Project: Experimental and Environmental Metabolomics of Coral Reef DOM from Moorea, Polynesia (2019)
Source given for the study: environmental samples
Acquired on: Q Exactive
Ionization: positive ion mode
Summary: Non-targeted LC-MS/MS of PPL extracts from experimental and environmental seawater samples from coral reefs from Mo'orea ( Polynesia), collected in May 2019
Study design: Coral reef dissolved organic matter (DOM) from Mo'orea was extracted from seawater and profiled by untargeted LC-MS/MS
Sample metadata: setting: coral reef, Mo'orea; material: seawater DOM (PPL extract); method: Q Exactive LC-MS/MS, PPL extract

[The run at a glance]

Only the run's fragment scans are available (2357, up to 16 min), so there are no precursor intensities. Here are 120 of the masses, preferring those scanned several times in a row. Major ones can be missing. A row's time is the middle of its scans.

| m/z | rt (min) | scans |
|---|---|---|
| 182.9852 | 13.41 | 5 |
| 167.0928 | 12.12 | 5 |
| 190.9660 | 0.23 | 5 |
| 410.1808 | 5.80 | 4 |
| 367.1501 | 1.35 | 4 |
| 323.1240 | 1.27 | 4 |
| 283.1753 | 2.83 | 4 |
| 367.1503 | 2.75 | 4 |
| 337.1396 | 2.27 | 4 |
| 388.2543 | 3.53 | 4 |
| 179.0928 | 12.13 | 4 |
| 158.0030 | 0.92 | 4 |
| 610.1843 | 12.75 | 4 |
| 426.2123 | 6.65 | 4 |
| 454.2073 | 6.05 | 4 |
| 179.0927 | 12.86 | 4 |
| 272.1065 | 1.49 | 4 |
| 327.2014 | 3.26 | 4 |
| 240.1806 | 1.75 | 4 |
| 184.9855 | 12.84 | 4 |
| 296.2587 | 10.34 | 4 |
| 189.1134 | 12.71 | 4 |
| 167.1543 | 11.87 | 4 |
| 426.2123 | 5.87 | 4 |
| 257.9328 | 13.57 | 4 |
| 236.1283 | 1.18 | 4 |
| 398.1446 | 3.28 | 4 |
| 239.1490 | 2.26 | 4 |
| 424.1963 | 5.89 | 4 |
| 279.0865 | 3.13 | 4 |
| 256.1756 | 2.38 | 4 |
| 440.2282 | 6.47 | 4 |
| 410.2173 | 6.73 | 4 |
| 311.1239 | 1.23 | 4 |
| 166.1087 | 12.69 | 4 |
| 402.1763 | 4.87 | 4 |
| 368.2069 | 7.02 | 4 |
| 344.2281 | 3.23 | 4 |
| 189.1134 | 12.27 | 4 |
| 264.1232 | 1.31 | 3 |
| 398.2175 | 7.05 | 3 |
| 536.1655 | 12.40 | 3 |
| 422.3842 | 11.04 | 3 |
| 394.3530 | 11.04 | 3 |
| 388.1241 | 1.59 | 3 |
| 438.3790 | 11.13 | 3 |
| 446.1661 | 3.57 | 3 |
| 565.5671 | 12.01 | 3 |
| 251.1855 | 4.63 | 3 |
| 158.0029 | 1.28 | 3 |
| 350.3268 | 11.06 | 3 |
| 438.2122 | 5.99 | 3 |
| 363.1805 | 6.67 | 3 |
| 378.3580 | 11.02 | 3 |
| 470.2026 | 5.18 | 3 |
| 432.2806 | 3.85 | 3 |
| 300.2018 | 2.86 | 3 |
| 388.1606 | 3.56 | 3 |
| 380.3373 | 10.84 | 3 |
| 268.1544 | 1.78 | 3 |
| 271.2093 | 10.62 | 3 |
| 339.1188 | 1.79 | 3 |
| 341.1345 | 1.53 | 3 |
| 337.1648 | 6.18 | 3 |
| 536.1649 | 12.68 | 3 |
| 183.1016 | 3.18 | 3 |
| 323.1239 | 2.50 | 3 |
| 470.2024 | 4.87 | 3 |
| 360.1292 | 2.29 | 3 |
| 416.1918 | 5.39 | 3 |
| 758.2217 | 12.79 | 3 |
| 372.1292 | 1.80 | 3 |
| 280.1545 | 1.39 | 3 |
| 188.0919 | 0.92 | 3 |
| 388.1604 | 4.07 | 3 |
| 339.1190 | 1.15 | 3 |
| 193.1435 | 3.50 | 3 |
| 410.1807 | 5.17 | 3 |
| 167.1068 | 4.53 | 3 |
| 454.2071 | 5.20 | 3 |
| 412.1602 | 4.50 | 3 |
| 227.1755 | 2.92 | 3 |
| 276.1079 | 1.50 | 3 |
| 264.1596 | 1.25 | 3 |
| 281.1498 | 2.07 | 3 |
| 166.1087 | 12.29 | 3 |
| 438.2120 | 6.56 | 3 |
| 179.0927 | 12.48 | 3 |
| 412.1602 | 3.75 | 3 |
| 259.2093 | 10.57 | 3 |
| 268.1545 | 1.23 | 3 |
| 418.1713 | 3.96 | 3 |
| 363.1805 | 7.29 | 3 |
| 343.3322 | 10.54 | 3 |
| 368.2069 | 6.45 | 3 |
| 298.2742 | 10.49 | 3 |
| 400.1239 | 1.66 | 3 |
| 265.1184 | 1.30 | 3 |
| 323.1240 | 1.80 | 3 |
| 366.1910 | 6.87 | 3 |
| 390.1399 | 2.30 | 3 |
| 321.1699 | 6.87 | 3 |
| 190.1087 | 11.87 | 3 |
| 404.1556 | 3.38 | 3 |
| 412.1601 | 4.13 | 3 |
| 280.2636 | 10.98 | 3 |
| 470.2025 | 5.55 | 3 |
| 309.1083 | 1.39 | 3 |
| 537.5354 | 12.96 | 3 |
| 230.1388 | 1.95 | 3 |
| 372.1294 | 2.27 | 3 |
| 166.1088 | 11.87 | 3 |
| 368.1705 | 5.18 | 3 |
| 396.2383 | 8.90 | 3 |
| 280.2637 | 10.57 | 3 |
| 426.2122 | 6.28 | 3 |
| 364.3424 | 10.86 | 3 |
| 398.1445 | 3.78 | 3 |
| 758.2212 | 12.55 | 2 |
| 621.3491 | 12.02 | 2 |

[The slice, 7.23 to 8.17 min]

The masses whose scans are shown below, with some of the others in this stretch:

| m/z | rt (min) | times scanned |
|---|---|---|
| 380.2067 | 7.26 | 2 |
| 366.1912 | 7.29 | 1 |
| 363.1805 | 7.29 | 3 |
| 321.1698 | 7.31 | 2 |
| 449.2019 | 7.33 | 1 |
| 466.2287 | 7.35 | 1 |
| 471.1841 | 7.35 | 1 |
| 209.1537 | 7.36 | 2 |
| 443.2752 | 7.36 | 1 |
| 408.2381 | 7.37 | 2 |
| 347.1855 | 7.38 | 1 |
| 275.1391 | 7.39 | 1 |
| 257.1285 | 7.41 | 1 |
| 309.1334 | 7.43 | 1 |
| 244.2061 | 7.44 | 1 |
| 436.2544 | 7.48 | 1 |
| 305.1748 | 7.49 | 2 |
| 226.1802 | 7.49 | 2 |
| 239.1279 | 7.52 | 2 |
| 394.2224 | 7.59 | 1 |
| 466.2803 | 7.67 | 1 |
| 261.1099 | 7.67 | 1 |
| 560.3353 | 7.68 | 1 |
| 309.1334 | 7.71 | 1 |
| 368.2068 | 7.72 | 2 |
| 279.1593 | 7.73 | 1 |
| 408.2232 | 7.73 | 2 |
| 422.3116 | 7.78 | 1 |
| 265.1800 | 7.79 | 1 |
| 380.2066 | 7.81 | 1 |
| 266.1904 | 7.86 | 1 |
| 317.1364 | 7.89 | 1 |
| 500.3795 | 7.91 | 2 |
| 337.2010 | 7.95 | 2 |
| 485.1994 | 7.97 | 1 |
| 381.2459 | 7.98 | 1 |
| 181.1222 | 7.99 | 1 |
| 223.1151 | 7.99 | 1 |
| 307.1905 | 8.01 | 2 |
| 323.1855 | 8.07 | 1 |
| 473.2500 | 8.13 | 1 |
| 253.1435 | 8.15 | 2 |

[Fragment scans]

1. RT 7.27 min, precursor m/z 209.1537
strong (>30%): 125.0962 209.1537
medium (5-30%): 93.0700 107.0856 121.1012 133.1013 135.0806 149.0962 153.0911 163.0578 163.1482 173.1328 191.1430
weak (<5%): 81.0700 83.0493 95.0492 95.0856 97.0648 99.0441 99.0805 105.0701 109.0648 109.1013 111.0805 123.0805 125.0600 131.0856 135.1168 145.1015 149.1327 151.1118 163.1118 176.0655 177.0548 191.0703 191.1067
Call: Composition C13H21O2+; not identified further. This scan alone may not settle the call. Estimated probability 0.98.
Fragment ions:
  81.0700 = C6H9+
  83.0493 = C5H7O+
  93.0700 = C7H9+
  95.0492 = C6H7O+
  95.0856 = C7H11+
  97.0648 = C6H9O+
  99.0441 = C5H7O2+
  99.0805 = C6H11O+
  105.0701 = C8H9+
  107.0856 = C8H11+
  109.0648 = C7H9O+
  109.1013 = C8H13+
  111.0805 = C7H11O+
  121.1012 = C9H13+
  123.0805 = C8H11O+
  125.0600 = C7H9O2+
  125.0962 = C8H13O+
  131.0856 = C10H11+
  133.1013 = C10H13+
  135.0806 = C9H11O+
  135.1168 = C10H15+
  145.1015 = C11H13+
  149.0962 = C10H13O+
  149.1327 = C11H17+
  151.1118 = C10H15O+
  153.0911 = C9H13O2+
  163.1118 = C11H15O+
  163.1482 = C12H19+
  173.1328 = C13H17+
  191.1430 = C13H19O+
  209.1537 = C13H21O2+ (precursor)

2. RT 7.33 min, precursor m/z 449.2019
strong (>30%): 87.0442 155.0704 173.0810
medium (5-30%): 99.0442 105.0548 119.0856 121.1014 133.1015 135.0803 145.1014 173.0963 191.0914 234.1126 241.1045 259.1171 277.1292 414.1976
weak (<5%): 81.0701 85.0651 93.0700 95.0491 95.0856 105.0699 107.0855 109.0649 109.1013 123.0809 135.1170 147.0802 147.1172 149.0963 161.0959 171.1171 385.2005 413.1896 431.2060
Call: [M+H]+ of C20H32O11; a weak lead is CC(O)CC(=O)OC(C)CC(=O)OC(C)CC(=O)OC(C)CC(=O)OC(C)CC(=O)O or something close to it. Estimated probability 0.51. Likely class: Carboxylic acids and derivatives.
Structure candidates for C20H32O11 [M+H]+, most likely first:
  CC(O)CC(=O)OC(C)CC(=O)OC(C)CC(=O)OC(C)CC(=O)OC(C)CC(=O)O (31%)
  none of these (69%)
Fragment ions:
  81.0701 = C6H9+
  87.0442 = C4H7O2+
  93.0700 = C7H9+
  95.0491 = C6H7O+
  95.0856 = C7H11+
  99.0442 = C5H7O2+
  105.0548 = C4H9O3+
  107.0855 = C8H11+
  109.0649 = C7H9O+
  109.1013 = C8H13+
  119.0856 = C9H11+
  121.1014 = C9H13+
  133.1015 = C10H13+
  135.0803 = C9H11O+
  145.1014 = C11H13+
  147.0802 = C10H11O+
  149.0963 = C10H13O+
  155.0704 = C8H11O3+
  171.1171 = C13H15+
  173.0810 = C8H13O4+
  173.0963 = C12H13O+
  191.0914 = C8H15O5+
  259.1171 = C12H19O6+
  277.1292 = C12H21O7+

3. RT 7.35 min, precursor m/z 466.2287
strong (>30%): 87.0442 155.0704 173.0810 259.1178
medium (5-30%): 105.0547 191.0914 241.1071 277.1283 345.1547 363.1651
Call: Comes out with scan 2, and the two masses fit one molecule, C20H32O11, as [M+H]+ there and [M+NH4]+ here. Likely CC(O)CC(=O)OC(C)CC(=O)OC(C)CC(=O)OC(C)CC(=O)OC(C)CC(=O)O (C20H32O11, [M+NH4]+). Estimated probability 0.74. Likely class: Carboxylic acids and derivatives.
Structure candidates for C20H32O11 [M+NH4]+, most likely first:
  CC(O)CC(=O)OC(C)CC(=O)OC(C)CC(=O)OC(C)CC(=O)OC(C)CC(=O)O (74%)
  none of these (26%)
Fragment ions:
  87.0442 = C4H7O2+
  105.0547 = C4H9O3+
  155.0704 = C8H11O3+
  173.0810 = C8H13O4+
  191.0914 = C8H15O5+
  241.1071 = C12H17O5+
  259.1178 = C12H19O6+
  277.1283 = C12H21O7+
  345.1547 = C16H25O8+
  363.1651 = C16H27O9+

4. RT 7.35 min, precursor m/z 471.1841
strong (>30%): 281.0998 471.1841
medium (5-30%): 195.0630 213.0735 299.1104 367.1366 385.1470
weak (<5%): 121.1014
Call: Elutes with scan 3, and the two masses fit one molecule, C20H32O11, as [M+NH4]+ there and [M+Na]+ here. Likely CC(O)CC(=O)OC(C)CC(=O)OC(C)CC(=O)OC(C)CC(=O)OC(C)CC(=O)O (C20H32O11, [M+Na]+). Estimated probability 0.77. Likely class: Carboxylic acids and derivatives.
Structure candidates for C20H32O11 [M+Na]+, most likely first:
  CC(O)CC(=O)OC(C)CC(=O)OC(C)CC(=O)OC(C)CC(=O)OC(C)CC(=O)O (77%)
  none of these (23%)
Fragment ions:
  195.0630 = C8H12NaO4+
  213.0735 = C8H14NaO5+
  281.0998 = C12H18NaO6+
  299.1104 = C12H20NaO7+
  367.1366 = C16H24NaO8+
  385.1470 = C16H26NaO9+
  471.1841 = C20H32NaO11+ (precursor)

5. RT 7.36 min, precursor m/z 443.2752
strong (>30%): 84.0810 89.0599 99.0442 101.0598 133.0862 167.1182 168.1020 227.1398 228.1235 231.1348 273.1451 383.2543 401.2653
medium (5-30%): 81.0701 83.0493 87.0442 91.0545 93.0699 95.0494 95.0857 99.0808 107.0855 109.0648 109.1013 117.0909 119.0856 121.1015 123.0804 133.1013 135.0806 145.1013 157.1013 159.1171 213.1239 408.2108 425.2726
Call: Likely formula C22H38N2O7 ([M+H]+, ion C22H39N2O7+). Estimated probability 0.84. Likely class: Carboxylic acids and derivatives.
Fragment ions:
  81.0701 = C6H9+
  83.0493 = C5H7O+
  84.0810 = C5H10N+
  87.0442 = C4H7O2+
  89.0599 = C4H9O2+
  91.0545 = C7H7+
  93.0699 = C7H9+
  95.0494 = C6H7O+
  95.0857 = C7H11+
  99.0442 = C5H7O2+
  99.0808 = C6H11O+
  101.0598 = C5H9O2+
  107.0855 = C8H11+
  109.0648 = C7H9O+
  109.1013 = C8H13+
  117.0909 = C6H13O2+
  119.0856 = C9H11+
  121.1015 = C9H13+
  123.0804 = C8H11O+
  133.0862 = C6H13O3+
  133.1013 = C10H13+
  135.0806 = C9H11O+
  145.1013 = C11H13+
  157.1013 = C12H13+
  159.1171 = C12H15+
  167.1182 = C9H15N2O+
  168.1020 = C9H14NO2+
  213.1239 = C10H17N2O3+
  227.1398 = C11H19N2O3+
  228.1235 = C11H18NO4+
  231.1348 = C10H19N2O4+
  273.1451 = C12H21N2O5+
  383.2543 = C20H35N2O5+
  401.2653 = C20H37N2O6+

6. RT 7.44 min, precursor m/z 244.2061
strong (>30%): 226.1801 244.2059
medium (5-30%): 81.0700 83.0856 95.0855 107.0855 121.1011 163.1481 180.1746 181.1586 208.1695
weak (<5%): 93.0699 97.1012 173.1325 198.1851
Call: Composition C17H26N+; not identified further. This scan alone may not settle the call.

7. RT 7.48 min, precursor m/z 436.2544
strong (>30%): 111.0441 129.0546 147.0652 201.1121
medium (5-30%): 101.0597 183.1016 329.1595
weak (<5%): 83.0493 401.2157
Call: [M+NH4]+ of C20H34O9; best candidate, uncertain: (AA-BD)2 linear, O=C(O)CCCCC(=O)OCCCCOC(=O)CCCCC(=O)OCCCCO. Estimated probability 0.63. Likely class: Hydroxy acids and derivatives.
Structure candidates for C20H34O9 [M+NH4]+, most likely first:
  (AA-BD)2 linear, O=C(O)CCCCC(=O)OCCCCOC(=O)CCCCC(=O)OCCCCO (63%)
  none of these (37%)
Fragment ions:
  83.0493 = C5H7O+
  101.0597 = C5H9O2+
  111.0441 = C6H7O2+
  129.0546 = C6H9O3+
  147.0652 = C6H11O4+
  183.1016 = C10H15O3+
  201.1121 = C10H17O4+

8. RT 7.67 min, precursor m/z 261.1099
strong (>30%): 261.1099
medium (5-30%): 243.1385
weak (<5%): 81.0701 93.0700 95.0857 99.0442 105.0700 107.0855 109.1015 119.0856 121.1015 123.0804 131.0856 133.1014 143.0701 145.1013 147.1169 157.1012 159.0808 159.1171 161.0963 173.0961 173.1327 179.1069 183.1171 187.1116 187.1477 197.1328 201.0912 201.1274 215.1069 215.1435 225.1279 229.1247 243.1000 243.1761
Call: Likely formula C13H18O4 ([M+Na]+, ion C13H18NaO4+). Estimated probability 0.90.
Fragment ions:
  81.0701 = C6H9+
  93.0700 = C7H9+
  95.0857 = C7H11+
  99.0442 = C5H7O2+
  105.0700 = C8H9+
  107.0855 = C8H11+
  109.1015 = C8H13+
  119.0856 = C9H11+
  121.1015 = C9H13+
  123.0804 = C8H11O+
  131.0856 = C10H11+
  133.1014 = C10H13+
  143.0701 = C7H11O3+
  145.1013 = C11H13+
  147.1169 = C11H15+
  157.1012 = C12H13+
  159.0808 = C11H11O+
  159.1171 = C12H15+
  161.0963 = C11H13O+
  173.0961 = C12H13O+
  179.1069 = C11H15O2+
  187.1116 = C13H15O+
  201.0912 = C13H13O2+
  243.1000 = C13H16NaO3+
  261.1099 = C13H18NaO4+ (precursor)

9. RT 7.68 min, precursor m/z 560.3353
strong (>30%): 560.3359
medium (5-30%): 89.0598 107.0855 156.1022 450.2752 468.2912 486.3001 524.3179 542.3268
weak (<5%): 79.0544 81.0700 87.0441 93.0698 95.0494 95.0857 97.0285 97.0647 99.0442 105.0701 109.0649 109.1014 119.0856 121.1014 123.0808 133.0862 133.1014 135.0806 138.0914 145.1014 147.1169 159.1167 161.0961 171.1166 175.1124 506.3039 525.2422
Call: Mass differences fit 3 H2O to 506.3039. Fragments with one fitting formula: 171.1166 C13H15+, 159.1167 C12H15+, 156.1022 C8H14NO2+, 147.1169 C11H15+, 145.1014 C11H13+, 138.0914 C8H12NO+, 135.0806 C9H11O+, 133.1014 C10H13+, 133.0862 C6H13O3+, 123.0808 C8H11O+, 121.1014 C9H13+, 119.0856 C9H11+, 109.1014 C8H13+, 109.0649 C7H9O+, 107.0855 C8H11+, 105.0701 C8H9+, 99.0442 C5H7O2+, 97.0647 C6H9O+, 97.0285 C5H5O2+, 95.0857 C7H11+, 95.0494 C6H7O+, 93.0698 C7H9+, 89.0598 C4H9O2+, 87.0441 C4H7O2+, 81.0700 C6H9+, 79.0544 C6H7+.

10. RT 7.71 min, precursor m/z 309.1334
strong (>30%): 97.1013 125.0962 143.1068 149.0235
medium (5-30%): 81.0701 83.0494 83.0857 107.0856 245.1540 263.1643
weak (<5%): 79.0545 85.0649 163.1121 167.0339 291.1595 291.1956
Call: [M+H]+ of C16H20O6; probably Mono-(2-ethyl-5-carboxypentyl) phthalate, CCC(CCCC(=O)O)COC(=O)c1ccccc1C(=O)O or a near isomer. Estimated probability 0.80.
Structure candidates for C16H20O6 [M+H]+, most likely first:
  Mono-(2-ethyl-5-carboxypentyl) phthalate, CCC(CCCC(=O)O)COC(=O)c1ccccc1C(=O)O (48%)
  mono[2-(carboxymethyl)hexyl] phthalate, CCCCC(COC(=O)c1ccccc1C(=O)O)CC(=O)O (18%)
  mono(7-carboxyheptyl) phthalate, O=C(O)CCCCCCCOC(=O)c1ccccc1C(=O)O (4%)
  Mono(2-ethyl-5-carboxypentyl) terephthalate, CCC(CCCC(=O)O)COC(=O)c1ccc(C(=O)O)cc1 (3%)
  none of these (27%)
Fragment ions:
  81.0701 = C6H9+
  83.0494 = C5H7O+
  83.0857 = C6H11+
  97.1013 = C7H13+
  107.0856 = C8H11+
  125.0962 = C8H13O+
  143.1068 = C8H15O2+
  149.0235 = C8H5O3+
  167.0339 = C8H7O4+

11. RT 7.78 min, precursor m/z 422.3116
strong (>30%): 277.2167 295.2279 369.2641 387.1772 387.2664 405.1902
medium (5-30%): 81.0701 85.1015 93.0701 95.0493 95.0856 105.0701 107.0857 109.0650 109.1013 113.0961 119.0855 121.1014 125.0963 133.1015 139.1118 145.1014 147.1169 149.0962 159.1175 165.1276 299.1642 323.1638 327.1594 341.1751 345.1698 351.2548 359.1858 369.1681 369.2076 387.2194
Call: Tentatively the lipid MG 18:1;O3 (C21H40O7, [M+NH4]+). Estimated probability 0.55.
Fragment ions:
  81.0701 = C6H9+
  85.1015 = C6H13+
  93.0701 = C7H9+
  95.0493 = C6H7O+
  95.0856 = C7H11+
  105.0701 = C8H9+
  107.0857 = C8H11+
  109.0650 = C7H9O+
  109.1013 = C8H13+
  113.0961 = C7H13O+
  119.0855 = C9H11+
  121.1014 = C9H13+
  125.0963 = C8H13O+
  133.1015 = C10H13+
  139.1118 = C9H15O+
  145.1014 = C11H13+
  147.1169 = C11H15+
  149.0962 = C10H13O+
  159.1175 = C12H15+
  165.1276 = C11H17O+
  277.2167 = C18H29O2+
  295.2279 = C18H31O3+
  369.2641 = C21H37O5+

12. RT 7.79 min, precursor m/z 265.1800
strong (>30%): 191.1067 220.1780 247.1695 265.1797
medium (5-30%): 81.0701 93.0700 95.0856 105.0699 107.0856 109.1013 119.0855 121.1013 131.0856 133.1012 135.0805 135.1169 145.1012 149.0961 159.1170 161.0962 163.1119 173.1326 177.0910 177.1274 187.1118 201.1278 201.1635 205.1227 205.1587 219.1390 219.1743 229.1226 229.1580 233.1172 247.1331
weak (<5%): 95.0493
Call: Composition C16H25O3+; not identified further. Estimated probability 1.00.
Fragment ions:
  81.0701 = C6H9+
  93.0700 = C7H9+
  95.0493 = C6H7O+
  95.0856 = C7H11+
  105.0699 = C8H9+
  107.0856 = C8H11+
  109.1013 = C8H13+
  119.0855 = C9H11+
  121.1013 = C9H13+
  131.0856 = C10H11+
  133.1012 = C10H13+
  135.0805 = C9H11O+
  135.1169 = C10H15+
  145.1012 = C11H13+
  149.0961 = C10H13O+
  159.1170 = C12H15+
  161.0962 = C11H13O+
  163.1119 = C11H15O+
  173.1326 = C13H17+
  177.0910 = C11H13O2+
  177.1274 = C12H17O+
  187.1118 = C13H15O+
  191.1067 = C12H15O2+
  201.1278 = C14H17O+
  201.1635 = C15H21+
  205.1227 = C13H17O2+
  205.1587 = C14H21O+
  219.1390 = C14H19O2+
  219.1743 = C15H23O+
  229.1580 = C16H21O+
  247.1695 = C16H23O2+
  265.1797 = C16H25O3+ (precursor)

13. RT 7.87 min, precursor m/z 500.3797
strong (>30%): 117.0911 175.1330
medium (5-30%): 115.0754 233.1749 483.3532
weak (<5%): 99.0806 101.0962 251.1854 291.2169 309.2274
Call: Likely PPG (8), CC(O)COC(C)COC(C)COC(C)COC(C)COC(C)COC(C)COC(C)CO (C24H50O9, [M+NH4]+). Estimated probability 0.77. Likely class: Organooxygen compounds.
Structure candidates for C24H50O9 [M+NH4]+, most likely first:
  PPG (8), CC(O)COC(C)COC(C)COC(C)COC(C)COC(C)COC(C)COC(C)CO (77%)
  OCCCOCCCOCCCOCCCOCCCOCCCOCCCOCCCO (5%)
  CC(O)COC(C)COC(C)COC(C)COCC(C)OCC(C)OCC(C)OCC(C)O (4%)
  none of these (14%)
Fragment ions:
  99.0806 = C6H11O+
  115.0754 = C6H11O2+
  117.0911 = C6H13O2+
  175.1330 = C9H19O3+
  233.1749 = C12H25O4+
  483.3532 = C24H51O9+

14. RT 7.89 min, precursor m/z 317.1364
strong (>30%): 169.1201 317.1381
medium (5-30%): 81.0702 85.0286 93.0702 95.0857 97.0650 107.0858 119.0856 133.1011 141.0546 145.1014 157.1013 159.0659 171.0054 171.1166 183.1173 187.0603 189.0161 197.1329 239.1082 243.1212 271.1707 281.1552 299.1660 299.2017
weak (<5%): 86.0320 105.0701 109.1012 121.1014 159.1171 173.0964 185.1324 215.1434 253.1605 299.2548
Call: [M+Na]+ of C16H22O5; probably Mono(2-ethyl-5-hydroxyhexyl)phthalate, CCC(CCC(C)O)COC(=O)c1ccccc1C(=O)O or a near isomer. Estimated probability 0.76. Likely class: Benzene and substituted derivatives.
Structure candidates for C16H22O5 [M+Na]+, most likely first:
  Mono(2-ethyl-5-hydroxyhexyl)phthalate, CCC(CCC(C)O)COC(=O)c1ccccc1C(=O)O (30%)
  none of these (70%)
Fragment ions:
  81.0702 = C6H9+
  85.0286 = C4H5O2+
  93.0702 = C7H9+
  95.0857 = C7H11+
  97.0650 = C6H9O+
  105.0701 = C8H9+
  107.0858 = C8H11+
  109.1012 = C8H13+
  119.0856 = C9H11+
  121.1014 = C9H13+
  133.1011 = C10H13+
  141.0546 = C7H9O3+
  145.1014 = C11H13+
  157.1013 = C12H13+
  159.0659 = C7H11O4+
  159.1171 = C12H15+
  169.1201 = C8H18NaO2+
  171.1166 = C13H15+
  173.0964 = C12H13O+
  183.1173 = C14H15+
  185.1324 = C14H17+
  187.0603 = C8H11O5+
  189.0161 = C8H6NaO4+
  197.1329 = C15H17+
  215.1434 = C15H19O+
  317.1381 = C16H22NaO5+ (precursor)

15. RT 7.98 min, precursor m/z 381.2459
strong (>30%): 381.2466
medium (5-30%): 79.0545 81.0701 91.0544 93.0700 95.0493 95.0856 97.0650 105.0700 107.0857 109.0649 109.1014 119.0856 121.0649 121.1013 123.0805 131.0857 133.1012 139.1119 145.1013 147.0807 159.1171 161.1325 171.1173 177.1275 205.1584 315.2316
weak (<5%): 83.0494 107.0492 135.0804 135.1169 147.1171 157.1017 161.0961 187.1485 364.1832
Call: Candidate ion formulas, none certain: C22H37O3S+ 0.57. If C22H37O3S+: fragment formulas: 315.2316 C21H31O2+, 205.1584 C14H21O+, 187.1485 C14H19+, 177.1275 C12H17O+, 171.1173 C13H15+, 161.1325 C12H17+, 161.0961 C11H13O+, 159.1171 C12H15+, 157.1017 C12H13+, 147.1171 C11H15+, 147.0807 C10H11O+, 145.1013 C11H13+, 139.1119 C9H15O+, 135.1169 C10H15+, 135.0804 C9H11O+, 133.1012 C10H13+, 131.0857 C10H11+, 123.0805 C8H11O+, 121.1013 C9H13+, 121.0649 C8H9O+, 119.0856 C9H11+, 109.1014 C8H13+, 109.0649 C7H9O+, 107.0857 C8H11+, 107.0492 C7H7O+, 105.0700 C8H9+, 97.0650 C6H9O+, 95.0856 C7H11+, 95.0493 C6H7O+, 93.0700 C7H9+, 91.0544 C7H7+, 83.0494 C5H7O+, 81.0701 C6H9+, 79.0545 C6H7+.

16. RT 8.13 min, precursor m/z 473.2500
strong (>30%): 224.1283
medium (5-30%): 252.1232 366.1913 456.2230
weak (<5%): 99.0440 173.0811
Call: Mass differences fit NH3 to 456.2230. Candidate ion formulas, none certain: C22H37N2O9+ 0.73; C23H41N2O4S2+ 0.23. If C22H37N2O9+: assigned ions: 456.2230 C22H34NO9+, 366.1913 C19H28NO6+, 252.1232 C13H18NO4+, 224.1283 C12H18NO3+, 99.0440 C5H7O2+.

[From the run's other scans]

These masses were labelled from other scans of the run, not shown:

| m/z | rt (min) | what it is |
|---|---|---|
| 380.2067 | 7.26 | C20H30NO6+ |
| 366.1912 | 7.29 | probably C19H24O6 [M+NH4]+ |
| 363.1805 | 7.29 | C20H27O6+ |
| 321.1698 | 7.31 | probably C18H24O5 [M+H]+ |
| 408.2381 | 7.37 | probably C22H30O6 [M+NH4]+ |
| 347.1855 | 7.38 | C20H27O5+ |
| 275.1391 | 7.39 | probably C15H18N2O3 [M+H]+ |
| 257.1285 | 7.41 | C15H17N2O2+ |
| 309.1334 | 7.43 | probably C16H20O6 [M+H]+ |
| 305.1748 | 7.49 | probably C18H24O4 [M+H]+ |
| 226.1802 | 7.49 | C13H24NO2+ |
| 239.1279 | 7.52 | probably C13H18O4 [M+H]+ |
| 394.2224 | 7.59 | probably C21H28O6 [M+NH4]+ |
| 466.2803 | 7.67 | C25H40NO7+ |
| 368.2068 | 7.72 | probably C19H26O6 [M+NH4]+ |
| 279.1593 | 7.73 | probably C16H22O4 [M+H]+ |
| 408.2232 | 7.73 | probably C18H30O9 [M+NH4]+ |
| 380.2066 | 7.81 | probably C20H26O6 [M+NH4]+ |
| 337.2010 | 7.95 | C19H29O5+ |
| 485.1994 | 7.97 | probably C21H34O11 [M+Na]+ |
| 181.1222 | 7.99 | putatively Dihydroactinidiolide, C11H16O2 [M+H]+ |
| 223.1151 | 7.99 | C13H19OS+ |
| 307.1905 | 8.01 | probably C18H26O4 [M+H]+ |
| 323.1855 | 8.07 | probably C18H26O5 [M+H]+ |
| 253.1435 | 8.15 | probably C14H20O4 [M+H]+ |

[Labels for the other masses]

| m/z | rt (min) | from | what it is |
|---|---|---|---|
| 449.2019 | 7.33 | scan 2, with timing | probably [M+H]+ of the molecule that gives 466.2287 (C20H32O11) |
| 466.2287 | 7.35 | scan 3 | likely CC(O)CC(=O)OC(C)CC(=O)OC(C)CC(=O)OC(C)CC(=O)OC(C)CC(=O)O, C20H32O11 [M+NH4]+ |
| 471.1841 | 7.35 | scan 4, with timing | probably [M+Na]+ of the molecule that gives 466.2287 (C20H32O11) |
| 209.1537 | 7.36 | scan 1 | probably C13H21O2+ |
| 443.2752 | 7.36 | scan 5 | probably C22H38N2O7 [M+H]+ |
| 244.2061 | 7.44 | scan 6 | probably C17H26N+ |
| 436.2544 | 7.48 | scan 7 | tentatively (AA-BD)2 linear, C20H34O9 [M+NH4]+, usually a lab contaminant |
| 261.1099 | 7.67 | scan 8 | probably C13H18O4 [M+Na]+ |
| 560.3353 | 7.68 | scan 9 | unlabelled |
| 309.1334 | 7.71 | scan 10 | likely Mono-(2-ethyl-5-carboxypentyl) phthalate or an isomer, C16H20O6 [M+H]+, usually a lab contaminant |
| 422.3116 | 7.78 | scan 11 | tentatively MG 18:1;O3, C21H40O7 [M+NH4]+ |
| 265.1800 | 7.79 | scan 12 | C16H25O3+ |
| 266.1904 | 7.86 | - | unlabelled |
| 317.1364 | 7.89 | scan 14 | likely Mono(2-ethyl-5-hydroxyhexyl)phthalate or an isomer, C16H22O5 [M+Na]+, usually a lab contaminant |
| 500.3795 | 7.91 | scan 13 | likely PPG (8), C24H50O9 [M+NH4]+, usually a lab contaminant |
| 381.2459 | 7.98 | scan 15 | unlabelled |
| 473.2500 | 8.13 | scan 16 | unlabelled |

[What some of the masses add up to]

- At 7.35 min, 3 masses probably come from one molecule, likely CC(O)CC(=O)OC(C)CC(=O)OC(C)CC(=O)OC(C)CC(=O)OC(C)CC(=O)O (C20H32O11): 466.2287 [M+NH4]+, 449.2019 [M+H]+ and 471.1841 [M+Na]+.